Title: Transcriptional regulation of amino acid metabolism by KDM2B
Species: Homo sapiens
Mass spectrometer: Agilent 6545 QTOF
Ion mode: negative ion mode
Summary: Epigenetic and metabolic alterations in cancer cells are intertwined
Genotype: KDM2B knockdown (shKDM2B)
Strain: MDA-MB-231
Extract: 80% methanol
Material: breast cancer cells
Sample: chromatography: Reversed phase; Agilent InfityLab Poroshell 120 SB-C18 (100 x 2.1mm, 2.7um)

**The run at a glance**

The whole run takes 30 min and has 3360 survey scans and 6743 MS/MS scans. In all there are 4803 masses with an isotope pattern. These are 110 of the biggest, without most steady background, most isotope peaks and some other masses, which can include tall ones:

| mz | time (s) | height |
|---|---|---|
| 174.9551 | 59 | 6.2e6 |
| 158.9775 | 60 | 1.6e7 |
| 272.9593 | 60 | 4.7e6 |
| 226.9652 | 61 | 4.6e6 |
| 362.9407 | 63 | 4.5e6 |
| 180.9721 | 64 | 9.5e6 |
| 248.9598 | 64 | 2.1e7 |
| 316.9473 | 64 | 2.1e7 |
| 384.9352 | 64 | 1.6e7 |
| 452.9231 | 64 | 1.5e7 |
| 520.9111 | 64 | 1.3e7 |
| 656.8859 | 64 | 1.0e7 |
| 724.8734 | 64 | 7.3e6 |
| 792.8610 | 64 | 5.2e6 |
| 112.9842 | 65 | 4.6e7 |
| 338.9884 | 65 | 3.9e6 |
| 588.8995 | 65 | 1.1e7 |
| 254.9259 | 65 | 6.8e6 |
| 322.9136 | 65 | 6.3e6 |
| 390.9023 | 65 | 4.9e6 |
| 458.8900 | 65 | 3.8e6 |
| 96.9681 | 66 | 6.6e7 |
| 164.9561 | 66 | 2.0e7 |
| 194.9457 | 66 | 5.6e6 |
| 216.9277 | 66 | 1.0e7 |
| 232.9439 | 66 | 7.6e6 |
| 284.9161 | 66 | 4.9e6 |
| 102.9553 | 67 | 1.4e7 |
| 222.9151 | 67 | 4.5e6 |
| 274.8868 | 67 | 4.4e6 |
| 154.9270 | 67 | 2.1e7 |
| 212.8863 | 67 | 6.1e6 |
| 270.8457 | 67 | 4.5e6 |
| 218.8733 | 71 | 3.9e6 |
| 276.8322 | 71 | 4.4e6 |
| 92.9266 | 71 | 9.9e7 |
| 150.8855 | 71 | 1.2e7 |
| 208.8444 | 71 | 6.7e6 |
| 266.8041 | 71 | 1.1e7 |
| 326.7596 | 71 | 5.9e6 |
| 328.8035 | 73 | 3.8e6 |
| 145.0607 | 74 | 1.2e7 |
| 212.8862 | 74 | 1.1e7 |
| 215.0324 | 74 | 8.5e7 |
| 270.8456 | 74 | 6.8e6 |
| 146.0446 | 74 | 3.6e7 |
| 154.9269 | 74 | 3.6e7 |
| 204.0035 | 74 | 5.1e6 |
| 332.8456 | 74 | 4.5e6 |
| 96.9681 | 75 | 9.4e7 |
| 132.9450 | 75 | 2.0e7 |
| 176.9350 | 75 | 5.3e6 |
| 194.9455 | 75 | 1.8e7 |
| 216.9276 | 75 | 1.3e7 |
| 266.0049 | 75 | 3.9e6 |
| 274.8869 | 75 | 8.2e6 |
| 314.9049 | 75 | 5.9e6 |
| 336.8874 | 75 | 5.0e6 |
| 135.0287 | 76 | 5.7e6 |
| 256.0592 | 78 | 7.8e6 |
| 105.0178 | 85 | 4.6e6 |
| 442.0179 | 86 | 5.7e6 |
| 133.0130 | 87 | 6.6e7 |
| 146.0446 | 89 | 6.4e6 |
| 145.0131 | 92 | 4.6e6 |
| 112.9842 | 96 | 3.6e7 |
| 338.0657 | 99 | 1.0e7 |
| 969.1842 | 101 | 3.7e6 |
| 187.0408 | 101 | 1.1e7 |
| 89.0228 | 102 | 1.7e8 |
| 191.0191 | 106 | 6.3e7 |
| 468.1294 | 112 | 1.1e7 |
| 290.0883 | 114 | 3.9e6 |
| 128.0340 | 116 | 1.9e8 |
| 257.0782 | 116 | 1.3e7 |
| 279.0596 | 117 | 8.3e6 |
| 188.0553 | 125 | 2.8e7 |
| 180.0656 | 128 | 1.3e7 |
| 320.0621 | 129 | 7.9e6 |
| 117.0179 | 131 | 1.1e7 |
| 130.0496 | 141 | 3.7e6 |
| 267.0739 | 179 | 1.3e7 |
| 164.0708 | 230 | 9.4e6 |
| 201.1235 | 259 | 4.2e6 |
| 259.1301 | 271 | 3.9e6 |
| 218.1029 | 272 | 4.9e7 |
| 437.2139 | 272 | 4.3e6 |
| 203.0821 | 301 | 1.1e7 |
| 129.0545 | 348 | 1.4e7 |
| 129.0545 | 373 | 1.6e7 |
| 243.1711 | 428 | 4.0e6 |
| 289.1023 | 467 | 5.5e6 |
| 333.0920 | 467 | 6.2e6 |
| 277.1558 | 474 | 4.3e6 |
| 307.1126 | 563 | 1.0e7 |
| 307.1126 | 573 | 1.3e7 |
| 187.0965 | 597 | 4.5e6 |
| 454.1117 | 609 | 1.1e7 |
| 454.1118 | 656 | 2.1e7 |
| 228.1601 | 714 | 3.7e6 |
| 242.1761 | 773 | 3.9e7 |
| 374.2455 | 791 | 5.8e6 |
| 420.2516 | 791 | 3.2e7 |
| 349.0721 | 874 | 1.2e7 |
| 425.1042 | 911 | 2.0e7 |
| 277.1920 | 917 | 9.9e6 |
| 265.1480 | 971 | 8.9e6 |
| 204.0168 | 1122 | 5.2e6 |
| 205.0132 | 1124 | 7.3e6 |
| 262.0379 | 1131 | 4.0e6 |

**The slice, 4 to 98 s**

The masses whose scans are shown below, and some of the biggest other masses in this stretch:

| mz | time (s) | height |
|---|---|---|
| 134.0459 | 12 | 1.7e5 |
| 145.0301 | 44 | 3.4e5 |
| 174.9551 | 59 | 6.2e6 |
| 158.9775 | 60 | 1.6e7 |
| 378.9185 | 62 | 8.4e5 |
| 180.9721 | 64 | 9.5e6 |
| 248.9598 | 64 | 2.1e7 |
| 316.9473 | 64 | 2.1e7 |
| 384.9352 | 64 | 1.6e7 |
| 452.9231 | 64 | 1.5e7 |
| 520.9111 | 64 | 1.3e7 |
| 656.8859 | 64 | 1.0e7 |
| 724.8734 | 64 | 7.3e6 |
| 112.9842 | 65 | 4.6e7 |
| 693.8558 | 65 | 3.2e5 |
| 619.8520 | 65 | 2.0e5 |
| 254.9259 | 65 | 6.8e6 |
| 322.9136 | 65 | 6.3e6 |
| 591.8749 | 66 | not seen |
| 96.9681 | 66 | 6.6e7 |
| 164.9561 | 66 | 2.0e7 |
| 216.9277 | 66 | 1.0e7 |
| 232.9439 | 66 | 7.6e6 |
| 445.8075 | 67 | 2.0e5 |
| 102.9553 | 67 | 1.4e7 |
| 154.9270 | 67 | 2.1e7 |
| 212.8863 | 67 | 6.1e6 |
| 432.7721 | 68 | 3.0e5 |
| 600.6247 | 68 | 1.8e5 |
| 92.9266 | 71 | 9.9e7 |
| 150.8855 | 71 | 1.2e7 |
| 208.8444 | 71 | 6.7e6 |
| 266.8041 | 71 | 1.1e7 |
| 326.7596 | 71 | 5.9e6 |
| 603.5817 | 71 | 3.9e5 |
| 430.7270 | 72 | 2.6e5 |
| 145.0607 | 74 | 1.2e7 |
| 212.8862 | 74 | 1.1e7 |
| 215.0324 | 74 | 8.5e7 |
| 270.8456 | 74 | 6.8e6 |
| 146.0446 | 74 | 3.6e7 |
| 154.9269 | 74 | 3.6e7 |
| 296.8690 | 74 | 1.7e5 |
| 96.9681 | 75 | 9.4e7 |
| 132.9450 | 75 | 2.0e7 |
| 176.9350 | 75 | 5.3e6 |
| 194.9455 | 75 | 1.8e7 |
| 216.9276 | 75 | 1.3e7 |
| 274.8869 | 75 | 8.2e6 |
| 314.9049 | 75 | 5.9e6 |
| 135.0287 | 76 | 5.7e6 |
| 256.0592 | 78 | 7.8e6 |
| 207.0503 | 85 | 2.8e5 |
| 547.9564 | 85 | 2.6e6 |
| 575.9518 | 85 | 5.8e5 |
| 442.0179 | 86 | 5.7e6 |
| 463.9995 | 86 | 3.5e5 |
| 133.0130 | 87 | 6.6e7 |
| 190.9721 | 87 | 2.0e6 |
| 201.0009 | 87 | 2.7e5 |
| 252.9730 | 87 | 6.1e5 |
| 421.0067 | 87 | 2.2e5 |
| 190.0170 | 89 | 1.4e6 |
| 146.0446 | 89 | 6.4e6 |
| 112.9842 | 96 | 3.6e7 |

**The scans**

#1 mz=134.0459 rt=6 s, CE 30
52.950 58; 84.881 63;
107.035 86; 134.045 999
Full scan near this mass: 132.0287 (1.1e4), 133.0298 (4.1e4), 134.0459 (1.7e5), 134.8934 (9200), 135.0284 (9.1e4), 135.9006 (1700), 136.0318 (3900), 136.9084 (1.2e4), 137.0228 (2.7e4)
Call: Mass differences fit HCN to 107.035. The ion is C4H8NO4-.

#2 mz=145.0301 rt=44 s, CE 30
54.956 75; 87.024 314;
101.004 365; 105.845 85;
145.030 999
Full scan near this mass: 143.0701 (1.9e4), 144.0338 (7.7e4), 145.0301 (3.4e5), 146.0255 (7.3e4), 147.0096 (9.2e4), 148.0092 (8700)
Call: Tentative composition C2H5N6S-.

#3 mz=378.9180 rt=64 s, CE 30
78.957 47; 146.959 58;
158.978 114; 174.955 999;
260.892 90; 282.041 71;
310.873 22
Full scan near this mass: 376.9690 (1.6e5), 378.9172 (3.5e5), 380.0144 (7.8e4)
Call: Likely inorganic or metal-containing ion.

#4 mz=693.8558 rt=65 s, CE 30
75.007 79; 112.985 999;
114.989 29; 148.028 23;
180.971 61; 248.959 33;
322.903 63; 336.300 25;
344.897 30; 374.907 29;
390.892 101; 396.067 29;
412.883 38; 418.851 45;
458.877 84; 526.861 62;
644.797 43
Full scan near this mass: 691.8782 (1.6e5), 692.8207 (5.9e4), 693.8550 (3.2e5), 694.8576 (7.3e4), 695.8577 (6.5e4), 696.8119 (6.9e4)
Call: Likely inorganic or metal-containing ion.

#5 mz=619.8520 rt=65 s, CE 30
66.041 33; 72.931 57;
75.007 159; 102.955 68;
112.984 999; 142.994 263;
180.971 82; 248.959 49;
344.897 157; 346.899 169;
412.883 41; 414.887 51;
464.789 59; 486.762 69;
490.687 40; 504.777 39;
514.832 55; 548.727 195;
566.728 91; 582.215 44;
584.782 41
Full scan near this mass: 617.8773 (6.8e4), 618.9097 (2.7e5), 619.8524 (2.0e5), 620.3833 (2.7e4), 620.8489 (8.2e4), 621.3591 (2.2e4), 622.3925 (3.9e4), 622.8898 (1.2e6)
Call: Likely inorganic or metal-containing ion.

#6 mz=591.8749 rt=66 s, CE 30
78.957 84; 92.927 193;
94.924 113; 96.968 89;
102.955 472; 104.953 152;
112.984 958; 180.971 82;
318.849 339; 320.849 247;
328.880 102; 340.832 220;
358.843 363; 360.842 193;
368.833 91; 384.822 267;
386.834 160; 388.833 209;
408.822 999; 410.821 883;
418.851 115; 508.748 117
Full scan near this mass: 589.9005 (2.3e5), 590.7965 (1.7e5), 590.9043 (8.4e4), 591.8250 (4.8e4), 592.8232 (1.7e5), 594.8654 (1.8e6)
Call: Likely inorganic or metal-containing ion.

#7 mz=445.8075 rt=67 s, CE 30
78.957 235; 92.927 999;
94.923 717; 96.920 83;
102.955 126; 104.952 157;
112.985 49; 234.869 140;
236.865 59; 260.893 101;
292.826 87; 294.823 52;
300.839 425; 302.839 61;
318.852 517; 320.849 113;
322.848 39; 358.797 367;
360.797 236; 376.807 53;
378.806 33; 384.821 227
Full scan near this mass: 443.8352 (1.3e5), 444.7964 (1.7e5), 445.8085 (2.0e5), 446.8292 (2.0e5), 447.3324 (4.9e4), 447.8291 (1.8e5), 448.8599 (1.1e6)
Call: Likely inorganic or metal-containing ion.

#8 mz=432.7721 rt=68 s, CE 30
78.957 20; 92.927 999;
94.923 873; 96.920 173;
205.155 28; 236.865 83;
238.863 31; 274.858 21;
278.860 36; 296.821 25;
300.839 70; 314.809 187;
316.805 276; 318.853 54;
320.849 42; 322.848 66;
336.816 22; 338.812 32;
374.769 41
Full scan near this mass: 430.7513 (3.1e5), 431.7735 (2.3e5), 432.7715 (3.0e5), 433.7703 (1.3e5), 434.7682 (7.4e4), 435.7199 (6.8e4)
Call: Likely inorganic or metal-containing ion.

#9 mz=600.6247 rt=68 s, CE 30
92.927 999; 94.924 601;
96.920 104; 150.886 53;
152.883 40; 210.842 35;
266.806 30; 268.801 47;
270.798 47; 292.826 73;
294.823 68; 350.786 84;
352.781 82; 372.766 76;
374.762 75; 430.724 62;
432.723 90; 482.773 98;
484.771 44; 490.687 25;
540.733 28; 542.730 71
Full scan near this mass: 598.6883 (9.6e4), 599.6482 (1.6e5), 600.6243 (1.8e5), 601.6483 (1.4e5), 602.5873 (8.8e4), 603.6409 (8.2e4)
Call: Likely inorganic or metal-containing ion.

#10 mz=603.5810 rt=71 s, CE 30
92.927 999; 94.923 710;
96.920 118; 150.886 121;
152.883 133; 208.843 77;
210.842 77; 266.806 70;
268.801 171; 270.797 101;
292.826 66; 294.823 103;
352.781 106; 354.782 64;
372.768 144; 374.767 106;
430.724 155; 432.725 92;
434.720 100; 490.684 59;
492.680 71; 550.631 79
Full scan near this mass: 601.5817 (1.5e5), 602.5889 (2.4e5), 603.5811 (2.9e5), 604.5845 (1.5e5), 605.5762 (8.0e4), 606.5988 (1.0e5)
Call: Likely inorganic or metal-containing ion.

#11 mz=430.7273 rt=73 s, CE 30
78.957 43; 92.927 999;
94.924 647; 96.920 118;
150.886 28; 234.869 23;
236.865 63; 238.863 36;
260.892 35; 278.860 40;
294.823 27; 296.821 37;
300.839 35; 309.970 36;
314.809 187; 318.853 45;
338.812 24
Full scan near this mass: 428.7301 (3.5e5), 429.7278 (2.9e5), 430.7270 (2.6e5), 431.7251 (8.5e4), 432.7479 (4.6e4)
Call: Likely inorganic or metal-containing ion.

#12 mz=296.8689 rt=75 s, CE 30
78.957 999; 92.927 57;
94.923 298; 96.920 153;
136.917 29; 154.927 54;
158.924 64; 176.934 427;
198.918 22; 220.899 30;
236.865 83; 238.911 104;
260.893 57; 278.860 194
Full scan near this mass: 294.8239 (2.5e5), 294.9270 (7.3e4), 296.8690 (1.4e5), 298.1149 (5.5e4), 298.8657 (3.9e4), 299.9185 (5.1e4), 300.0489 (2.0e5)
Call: Likely inorganic or metal-containing ion.

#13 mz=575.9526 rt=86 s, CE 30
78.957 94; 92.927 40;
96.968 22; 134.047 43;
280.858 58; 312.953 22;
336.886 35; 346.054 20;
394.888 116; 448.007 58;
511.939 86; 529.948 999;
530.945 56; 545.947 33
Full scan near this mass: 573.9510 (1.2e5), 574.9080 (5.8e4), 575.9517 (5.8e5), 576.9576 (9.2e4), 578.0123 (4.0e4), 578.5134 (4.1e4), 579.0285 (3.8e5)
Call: Likely inorganic or metal-containing ion.

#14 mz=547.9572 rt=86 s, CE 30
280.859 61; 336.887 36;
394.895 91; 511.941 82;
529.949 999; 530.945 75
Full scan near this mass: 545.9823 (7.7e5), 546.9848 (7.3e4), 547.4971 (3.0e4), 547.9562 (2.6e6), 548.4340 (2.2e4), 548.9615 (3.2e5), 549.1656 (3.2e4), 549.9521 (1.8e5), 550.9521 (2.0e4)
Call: Likely inorganic or metal-containing ion.

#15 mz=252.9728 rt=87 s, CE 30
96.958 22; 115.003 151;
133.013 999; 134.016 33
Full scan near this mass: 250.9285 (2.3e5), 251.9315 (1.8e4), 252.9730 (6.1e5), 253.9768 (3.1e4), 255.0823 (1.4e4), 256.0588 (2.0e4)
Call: Likely formula C4H9O9P ([M+Na-2H]-, ion C4H7NaO9P-). This ion alone may not settle the call.

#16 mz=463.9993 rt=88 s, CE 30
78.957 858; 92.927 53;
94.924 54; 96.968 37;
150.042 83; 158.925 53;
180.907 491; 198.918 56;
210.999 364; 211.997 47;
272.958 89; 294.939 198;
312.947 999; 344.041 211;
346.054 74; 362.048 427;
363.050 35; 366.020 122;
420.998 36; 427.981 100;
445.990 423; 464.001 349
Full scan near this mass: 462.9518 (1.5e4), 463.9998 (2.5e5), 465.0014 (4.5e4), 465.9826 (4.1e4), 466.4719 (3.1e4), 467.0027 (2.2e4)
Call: Mass differences fit H3PO4 to 366.020. [M+Na-2H]- of C10H15N5O11P2, probably Guanosine diphosphate, Nc1nc(=O)c2ncn(C3OC(COP(=O)(O)OP(=O)(O)O)C(O)C3O)c2[nH]1. This ion alone may not settle the call.

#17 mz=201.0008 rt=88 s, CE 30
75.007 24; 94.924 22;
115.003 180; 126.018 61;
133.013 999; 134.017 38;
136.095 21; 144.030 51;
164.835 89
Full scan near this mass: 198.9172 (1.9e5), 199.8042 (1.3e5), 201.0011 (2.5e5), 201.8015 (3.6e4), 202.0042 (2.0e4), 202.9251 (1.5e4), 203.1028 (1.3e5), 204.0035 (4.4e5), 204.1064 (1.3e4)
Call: Unassigned.

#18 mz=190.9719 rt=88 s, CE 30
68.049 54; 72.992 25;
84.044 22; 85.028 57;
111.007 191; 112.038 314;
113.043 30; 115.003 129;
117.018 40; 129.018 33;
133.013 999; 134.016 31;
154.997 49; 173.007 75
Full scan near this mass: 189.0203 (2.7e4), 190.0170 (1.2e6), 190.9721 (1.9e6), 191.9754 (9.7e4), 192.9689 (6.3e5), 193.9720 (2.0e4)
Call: Unassigned.

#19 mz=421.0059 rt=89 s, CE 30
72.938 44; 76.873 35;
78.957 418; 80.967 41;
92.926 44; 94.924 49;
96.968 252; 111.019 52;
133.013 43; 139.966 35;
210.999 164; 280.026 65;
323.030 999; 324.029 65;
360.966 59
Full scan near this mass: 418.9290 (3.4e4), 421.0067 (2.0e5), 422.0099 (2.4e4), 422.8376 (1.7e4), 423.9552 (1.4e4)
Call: Tentative composition C9H15N2O13P2-. This ion alone may not settle the call.

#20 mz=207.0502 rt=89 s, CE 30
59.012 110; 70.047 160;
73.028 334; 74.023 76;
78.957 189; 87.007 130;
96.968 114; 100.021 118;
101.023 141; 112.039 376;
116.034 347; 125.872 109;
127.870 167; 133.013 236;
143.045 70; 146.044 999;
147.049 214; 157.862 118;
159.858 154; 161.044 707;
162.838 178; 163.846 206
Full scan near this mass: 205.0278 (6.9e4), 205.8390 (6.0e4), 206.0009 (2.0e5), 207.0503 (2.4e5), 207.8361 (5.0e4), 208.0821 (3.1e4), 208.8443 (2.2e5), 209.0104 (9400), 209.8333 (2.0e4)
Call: Mass differences fit CH2O2 to 161.044. The ion is C7H11O7-. A better scan would help confirm this.

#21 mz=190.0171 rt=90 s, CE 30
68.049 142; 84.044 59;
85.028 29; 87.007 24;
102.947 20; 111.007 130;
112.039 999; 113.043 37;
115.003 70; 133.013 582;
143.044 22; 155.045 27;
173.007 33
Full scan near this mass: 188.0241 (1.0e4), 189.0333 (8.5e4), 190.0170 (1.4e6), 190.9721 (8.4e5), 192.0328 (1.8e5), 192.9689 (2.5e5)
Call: No confident match or formula.

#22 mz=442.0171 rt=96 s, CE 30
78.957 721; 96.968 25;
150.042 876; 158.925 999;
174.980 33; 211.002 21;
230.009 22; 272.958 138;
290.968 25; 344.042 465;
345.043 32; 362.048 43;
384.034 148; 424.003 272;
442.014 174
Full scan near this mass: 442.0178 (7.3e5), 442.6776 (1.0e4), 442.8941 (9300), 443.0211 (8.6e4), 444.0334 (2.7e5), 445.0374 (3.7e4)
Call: Appears at about the same time as scan 16, and together they fit one molecule, C10H15N5O11P2, as [M+Na-2H]- there and [M-H]- here. Level 2: Guanosine diphosphate | C10H15N5O11P2 | [M-H]- | Nc1nc(=O)c2ncn(C3OC(COP(=O)(O)OP(=O)(O)O)C(O)C3O)c2[nH]1

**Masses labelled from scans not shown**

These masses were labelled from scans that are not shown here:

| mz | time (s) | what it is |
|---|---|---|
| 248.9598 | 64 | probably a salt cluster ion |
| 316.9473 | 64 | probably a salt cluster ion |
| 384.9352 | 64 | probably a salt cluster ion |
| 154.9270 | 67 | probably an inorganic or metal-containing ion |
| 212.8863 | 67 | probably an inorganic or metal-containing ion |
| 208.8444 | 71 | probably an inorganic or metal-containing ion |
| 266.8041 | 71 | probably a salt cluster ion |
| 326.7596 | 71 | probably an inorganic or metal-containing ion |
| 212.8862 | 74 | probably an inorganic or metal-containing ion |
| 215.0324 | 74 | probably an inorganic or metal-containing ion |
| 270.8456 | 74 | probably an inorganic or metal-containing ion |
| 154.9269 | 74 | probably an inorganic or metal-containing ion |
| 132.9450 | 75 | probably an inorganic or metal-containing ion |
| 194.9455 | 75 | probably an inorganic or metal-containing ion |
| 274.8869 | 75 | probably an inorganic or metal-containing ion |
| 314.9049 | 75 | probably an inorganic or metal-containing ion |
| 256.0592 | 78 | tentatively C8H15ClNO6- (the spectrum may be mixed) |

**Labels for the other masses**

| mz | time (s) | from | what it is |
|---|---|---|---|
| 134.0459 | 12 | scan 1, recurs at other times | probably C4H8NO4- (perhaps background, or a peak's tail) |
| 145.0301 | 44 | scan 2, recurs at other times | tentatively C2H5N6S- (perhaps background, or a peak's tail) |
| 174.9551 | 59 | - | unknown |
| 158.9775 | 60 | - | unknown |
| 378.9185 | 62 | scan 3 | probably an inorganic or metal-containing ion |
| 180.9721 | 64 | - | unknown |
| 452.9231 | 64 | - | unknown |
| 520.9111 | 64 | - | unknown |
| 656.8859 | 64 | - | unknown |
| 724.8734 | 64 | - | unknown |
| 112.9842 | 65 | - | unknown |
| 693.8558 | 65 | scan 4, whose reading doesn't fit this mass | unknown |
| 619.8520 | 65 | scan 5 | probably an inorganic or metal-containing ion |
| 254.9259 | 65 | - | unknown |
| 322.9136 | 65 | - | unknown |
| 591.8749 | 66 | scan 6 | probably an inorganic or metal-containing ion (not in the survey scan, so doubtful) |
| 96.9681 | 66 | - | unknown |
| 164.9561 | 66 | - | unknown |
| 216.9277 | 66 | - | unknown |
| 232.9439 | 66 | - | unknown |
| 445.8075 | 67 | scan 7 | probably an inorganic or metal-containing ion |
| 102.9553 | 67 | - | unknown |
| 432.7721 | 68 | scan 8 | probably an inorganic or metal-containing ion |
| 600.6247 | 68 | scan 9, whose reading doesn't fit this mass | unknown |
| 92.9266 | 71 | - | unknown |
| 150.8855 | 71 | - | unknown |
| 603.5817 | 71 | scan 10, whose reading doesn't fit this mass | unknown |
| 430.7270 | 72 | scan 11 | probably an inorganic or metal-containing ion |
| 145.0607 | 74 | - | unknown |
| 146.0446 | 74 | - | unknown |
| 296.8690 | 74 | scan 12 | probably an inorganic or metal-containing ion |
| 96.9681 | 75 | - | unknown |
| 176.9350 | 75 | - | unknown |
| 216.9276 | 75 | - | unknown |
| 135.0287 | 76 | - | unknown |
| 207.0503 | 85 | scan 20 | probably C7H11O7- |
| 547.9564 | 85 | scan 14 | probably an inorganic or metal-containing ion |
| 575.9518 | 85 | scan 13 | probably an inorganic or metal-containing ion |
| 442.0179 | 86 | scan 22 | putatively Guanosine diphosphate, C10H15N5O11P2 [M-H]- |
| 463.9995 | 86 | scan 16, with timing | probably [M+Na-2H]- of the molecule that gives 442.0179 (putatively Guanosine diphosphate) |
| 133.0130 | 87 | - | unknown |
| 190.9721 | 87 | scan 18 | unknown |
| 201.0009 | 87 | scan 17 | unknown |
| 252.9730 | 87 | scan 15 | probably C4H9O9P [M+Na-2H]- |
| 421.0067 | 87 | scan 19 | tentatively C9H15N2O13P2- |
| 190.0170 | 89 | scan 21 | unknown |
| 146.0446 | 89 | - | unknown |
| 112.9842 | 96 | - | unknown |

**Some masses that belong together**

- At 86 s, 2 masses probably come from one molecule, putatively Guanosine diphosphate (C10H15N5O11P2): 442.0179 [M-H]- and 463.9995 [M+Na-2H]-.